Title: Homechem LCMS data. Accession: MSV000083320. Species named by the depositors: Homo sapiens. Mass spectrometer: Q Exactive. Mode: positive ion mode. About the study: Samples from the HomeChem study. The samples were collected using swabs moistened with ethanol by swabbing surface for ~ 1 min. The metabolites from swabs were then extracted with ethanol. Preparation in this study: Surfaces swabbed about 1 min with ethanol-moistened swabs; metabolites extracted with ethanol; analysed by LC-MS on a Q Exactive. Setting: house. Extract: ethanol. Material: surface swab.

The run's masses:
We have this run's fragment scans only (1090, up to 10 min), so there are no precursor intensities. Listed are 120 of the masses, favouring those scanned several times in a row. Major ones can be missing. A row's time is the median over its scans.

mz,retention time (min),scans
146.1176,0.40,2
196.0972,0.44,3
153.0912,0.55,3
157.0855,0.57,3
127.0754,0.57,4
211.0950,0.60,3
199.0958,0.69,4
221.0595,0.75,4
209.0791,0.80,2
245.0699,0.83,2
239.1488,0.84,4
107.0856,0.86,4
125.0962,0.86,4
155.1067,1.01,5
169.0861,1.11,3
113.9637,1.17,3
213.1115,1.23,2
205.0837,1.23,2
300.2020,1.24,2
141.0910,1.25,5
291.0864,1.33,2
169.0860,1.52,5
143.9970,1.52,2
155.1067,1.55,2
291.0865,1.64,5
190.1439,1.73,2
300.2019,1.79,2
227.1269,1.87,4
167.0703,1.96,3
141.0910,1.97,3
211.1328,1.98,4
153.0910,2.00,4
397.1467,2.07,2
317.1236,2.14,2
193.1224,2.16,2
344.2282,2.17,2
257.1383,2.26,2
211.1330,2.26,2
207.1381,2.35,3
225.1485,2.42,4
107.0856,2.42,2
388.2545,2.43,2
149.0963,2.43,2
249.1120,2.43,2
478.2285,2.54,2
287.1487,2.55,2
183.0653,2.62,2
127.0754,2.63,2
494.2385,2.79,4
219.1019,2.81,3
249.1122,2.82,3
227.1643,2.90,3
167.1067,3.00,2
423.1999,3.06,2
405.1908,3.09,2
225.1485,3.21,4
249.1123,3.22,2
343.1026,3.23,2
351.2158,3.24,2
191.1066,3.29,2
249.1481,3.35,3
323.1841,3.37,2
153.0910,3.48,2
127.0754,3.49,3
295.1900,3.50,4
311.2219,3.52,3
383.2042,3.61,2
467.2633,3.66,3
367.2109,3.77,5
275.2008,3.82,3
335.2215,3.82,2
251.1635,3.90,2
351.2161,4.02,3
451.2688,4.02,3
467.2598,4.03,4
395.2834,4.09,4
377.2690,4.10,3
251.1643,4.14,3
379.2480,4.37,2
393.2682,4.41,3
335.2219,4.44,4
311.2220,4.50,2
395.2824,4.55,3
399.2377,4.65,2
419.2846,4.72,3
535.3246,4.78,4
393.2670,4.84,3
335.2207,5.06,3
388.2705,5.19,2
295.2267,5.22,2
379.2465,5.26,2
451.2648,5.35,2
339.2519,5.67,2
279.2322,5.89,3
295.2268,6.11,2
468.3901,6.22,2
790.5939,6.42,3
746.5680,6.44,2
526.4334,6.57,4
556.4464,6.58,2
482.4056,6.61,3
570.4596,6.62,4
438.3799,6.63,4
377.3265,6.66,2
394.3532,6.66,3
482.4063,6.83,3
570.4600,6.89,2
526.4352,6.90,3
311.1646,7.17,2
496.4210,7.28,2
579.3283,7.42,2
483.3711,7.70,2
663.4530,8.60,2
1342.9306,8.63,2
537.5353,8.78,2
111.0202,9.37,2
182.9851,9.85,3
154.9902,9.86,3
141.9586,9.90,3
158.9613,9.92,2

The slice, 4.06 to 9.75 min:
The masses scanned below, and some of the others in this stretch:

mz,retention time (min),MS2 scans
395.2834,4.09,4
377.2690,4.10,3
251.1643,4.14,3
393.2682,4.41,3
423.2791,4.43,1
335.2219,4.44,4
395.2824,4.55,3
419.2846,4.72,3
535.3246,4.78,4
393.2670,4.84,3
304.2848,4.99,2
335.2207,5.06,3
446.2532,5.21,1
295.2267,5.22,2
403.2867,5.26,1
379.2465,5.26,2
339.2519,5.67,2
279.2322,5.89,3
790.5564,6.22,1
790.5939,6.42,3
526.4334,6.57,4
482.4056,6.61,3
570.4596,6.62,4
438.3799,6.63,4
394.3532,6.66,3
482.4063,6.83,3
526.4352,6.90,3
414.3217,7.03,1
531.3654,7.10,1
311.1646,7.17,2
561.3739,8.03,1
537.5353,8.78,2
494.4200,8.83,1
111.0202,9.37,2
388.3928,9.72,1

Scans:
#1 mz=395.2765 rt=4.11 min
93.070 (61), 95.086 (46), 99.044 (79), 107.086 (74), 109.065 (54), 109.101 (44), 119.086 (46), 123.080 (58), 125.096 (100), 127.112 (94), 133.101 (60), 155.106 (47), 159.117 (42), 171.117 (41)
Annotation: Low-mass fragments fit 171.117 C13H15+, 159.117 C12H15+, 155.106 C9H15O2+, 133.101 C10H13+, 127.112 C8H15O+, 125.096 C8H13O+, 123.080 C8H11O+, 119.086 C9H11+, 109.101 C8H13+, 109.065 C7H9O+, 107.086 C8H11+, 99.044 C5H7O2+, 95.086 C7H11+, 93.070 C7H9+. Ranked ion formulas (unconfirmed): C18H39N2O7+ 0.10.

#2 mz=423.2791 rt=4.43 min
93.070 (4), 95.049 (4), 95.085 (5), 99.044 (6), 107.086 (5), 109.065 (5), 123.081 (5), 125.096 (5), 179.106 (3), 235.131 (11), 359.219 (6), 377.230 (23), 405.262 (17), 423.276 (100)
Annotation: Low-mass fragments fit 125.096 C8H13O+, 123.081 C8H11O+, 109.065 C7H9O+, 107.086 C8H11+, 99.044 C5H7O2+, 95.085 C7H11+, 95.049 C6H7O+, 93.070 C7H9+.

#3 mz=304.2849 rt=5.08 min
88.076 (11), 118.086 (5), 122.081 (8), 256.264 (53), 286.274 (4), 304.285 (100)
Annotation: [M+H]+ of C17H37NO3; a weak lead is N,N-bis(2-hydroxyethyl)tridecan-1-amine oxide, CCCCCCCCCCCCC[N+]([O-])(CCO)CCO or something close to it. Estimated probability 0.67.
Peak assignments: 304.285: C17H38NO3+ precursor; 286.274: C17H36NO2+; 256.264: C16H34NO+; 122.081: C4H12NO3+; 118.086: C5H12NO2+; 88.076: C4H10NO+

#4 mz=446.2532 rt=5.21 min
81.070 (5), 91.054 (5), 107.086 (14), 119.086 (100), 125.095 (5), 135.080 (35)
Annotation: C25H36NO6+; most likely C25H32O6 as [M+NH4]+. No structure assigned. Estimated probability 0.89.
Peak assignments: 135.080: C9H11O+; 125.095: C8H13O+; 119.086: C9H11+; 107.086: C8H11+; 91.054: C7H7+; 81.070: C6H9+
Structure candidates for C25H32O6 [M+NH4]+, most likely first: 0.13 Cc1ccc(C2OC(C(O)CO)C3OC(c4ccc(C)c(C)c4)OC(C)C3O2)cc1C; 0.09 Cc1ccc(C2OC3COC(c4ccc(C(C)C)cc4)OC3C(C(O)CO)O2)cc1C; 0.05 Cc1ccc(C2OCC3OC(c4ccc(C(C)C)cc4)OC(C(O)CO)C3O2)cc1C; 0.73 not listed

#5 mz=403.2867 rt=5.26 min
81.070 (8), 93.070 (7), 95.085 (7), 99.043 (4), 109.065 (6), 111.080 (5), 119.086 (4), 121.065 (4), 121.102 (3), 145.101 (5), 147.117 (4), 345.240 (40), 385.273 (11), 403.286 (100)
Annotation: Low-mass fragments fit 147.117 C11H15+, 145.101 C11H13+, 121.102 C9H13+, 121.065 C8H9O+, 119.086 C9H11+, 111.080 C7H11O+, 109.065 C7H9O+, 95.085 C7H11+, 93.070 C7H9+, 81.070 C6H9+.

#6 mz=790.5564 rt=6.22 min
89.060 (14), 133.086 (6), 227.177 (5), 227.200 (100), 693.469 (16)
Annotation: [M+NH4]+ of C38H76O15; probably CCCCCCCCCCCC(=O)OCCOCCOCCOCCOCCOCCOCCOCCOCCOCCOCCOCCOCCO or a near isomer. Estimated probability 0.70.
Peak assignments: 227.200: C14H27O2+; 133.086: C6H13O3+; 89.060: C4H9O2+

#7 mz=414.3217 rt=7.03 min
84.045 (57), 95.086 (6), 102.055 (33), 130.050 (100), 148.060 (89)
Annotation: [M+H]+ of Glu-C18:0 (C23H43NO5); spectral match. CCCCCCCCCCCCCCCCCC(=O)NC(CCC(=O)O)C(=O)O Branching and double-bond position are not determined by this spectrum.
Peak assignments: 148.060: C5H10NO4+; 130.050: C5H8NO3+; 102.055: C4H8NO2+; 95.086: C7H11+; 84.045: C4H6NO+

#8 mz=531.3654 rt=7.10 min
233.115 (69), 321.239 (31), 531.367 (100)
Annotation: The ion is C30H52NaO6+. Estimated probability 0.96.
Peak assignments: 531.367: C30H52NaO6+ precursor; 321.239: C18H34NaO3+; 233.115: C12H18NaO3+

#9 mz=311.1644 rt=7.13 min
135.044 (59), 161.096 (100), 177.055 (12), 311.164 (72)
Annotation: Neutral formula C20H22O3 ([M+H]+); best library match Avobenzone, SMILES COc1ccc(C(=O)CC(=O)c2ccc(C(C)(C)C)cc2)cc1.
Peak assignments: 311.164: C20H23O3+ precursor; 177.055: C10H9O3+ (*C(=O)CC(=O)c1ccc(OC)cc1); 161.096: C11H13O+ (*C(=O)c1ccc(C(C)(C)C)cc1); 135.044: C8H7O2+ methylenedioxybenzyl or methoxybenzoyl

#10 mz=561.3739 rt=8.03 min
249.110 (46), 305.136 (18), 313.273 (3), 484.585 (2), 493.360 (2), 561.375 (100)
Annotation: Ion formula probably C31H54NaO7+. Estimated probability 0.69.
Peak assignments: 561.375: C31H54NaO7+ precursor; 313.273: C19H37O3+; 305.136: C15H22NaO5+; 249.110: C12H18NaO4+

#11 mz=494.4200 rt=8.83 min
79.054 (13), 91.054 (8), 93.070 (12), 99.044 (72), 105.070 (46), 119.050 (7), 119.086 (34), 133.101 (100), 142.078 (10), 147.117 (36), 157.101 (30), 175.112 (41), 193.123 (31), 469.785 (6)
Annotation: C30H56NO4+; most likely C30H52O4 as [M+NH4]+. No structure assigned. Estimated probability 0.80.
Peak assignments: 193.123: C12H17O2+; 175.112: C12H15O+; 157.101: C12H13+; 147.117: C11H15+; 142.078: C11H10+•; 133.101: C10H13+; 119.086: C9H11+; 119.050: C8H7O+; 105.070: C8H9+; 99.044: C5H7O2+; 93.070: C7H9+; 91.054: C7H7+; 79.054: C6H7+

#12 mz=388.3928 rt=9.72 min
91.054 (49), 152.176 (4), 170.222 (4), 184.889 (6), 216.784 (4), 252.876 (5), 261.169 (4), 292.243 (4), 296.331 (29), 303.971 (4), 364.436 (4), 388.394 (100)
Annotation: [M]+ of C27H50N; probably N-Benzyldimethylstearyl ammonium, CCCCCCCCCCCCCCCCCC[N+](C)(C)Cc1ccccc1 or a near isomer. This scan alone may not settle the call. Estimated probability 0.87.
Peak assignments: 388.394: C27H50N+ precursor; 296.331: C20H42N+; 91.054: C7H7+

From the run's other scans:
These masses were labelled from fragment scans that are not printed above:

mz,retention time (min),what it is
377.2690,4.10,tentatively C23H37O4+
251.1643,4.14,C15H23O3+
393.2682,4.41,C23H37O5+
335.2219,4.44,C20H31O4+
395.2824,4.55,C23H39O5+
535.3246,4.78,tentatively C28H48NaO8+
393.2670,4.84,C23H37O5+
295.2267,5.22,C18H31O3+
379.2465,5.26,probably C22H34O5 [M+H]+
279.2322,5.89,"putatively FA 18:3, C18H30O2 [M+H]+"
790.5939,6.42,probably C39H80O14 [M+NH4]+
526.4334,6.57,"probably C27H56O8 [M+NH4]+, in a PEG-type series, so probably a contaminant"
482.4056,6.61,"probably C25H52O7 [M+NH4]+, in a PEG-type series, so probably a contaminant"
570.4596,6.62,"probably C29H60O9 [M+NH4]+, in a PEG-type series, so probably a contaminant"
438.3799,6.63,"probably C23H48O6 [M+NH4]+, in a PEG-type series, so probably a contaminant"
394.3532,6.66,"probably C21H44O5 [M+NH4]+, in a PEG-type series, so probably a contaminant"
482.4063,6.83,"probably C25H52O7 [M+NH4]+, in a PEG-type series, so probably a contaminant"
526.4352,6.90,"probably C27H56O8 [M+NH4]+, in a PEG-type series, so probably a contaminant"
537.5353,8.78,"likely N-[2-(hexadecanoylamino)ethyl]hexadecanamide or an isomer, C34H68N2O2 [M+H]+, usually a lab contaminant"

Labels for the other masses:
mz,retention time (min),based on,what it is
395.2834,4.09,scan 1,not assigned
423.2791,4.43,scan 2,not assigned
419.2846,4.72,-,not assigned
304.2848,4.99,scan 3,"tentatively N,N-bis(2-hydroxyethyl)tridecan-1-amine oxide or an isomer, C17H37NO3 [M+H]+, usually a lab contaminant"
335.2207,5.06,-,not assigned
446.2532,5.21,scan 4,probably C25H32O6 [M+NH4]+
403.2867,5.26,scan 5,not assigned
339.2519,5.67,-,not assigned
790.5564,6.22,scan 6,"likely CCCCCCCCCCCC(=O)OCCOCCOCCOCCOCCOCCOCCOCCOCCOCCOCCOCCOCCO or an isomer, C38H76O15 [M+NH4]+, usually a lab contaminant"
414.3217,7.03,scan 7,"putatively Glu-C18:0 or an isomer, C23H43NO5 [M+H]+"
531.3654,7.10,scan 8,C30H52NaO6+
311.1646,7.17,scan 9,"putatively Avobenzone, C20H22O3 [M+H]+"
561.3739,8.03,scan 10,tentatively C31H54NaO7+
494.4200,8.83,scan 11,probably C30H52O4 [M+NH4]+
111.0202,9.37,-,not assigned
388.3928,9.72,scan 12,"likely N-Benzyldimethylstearyl ammonium or an isomer, C27H50N [M]+, usually a lab contaminant"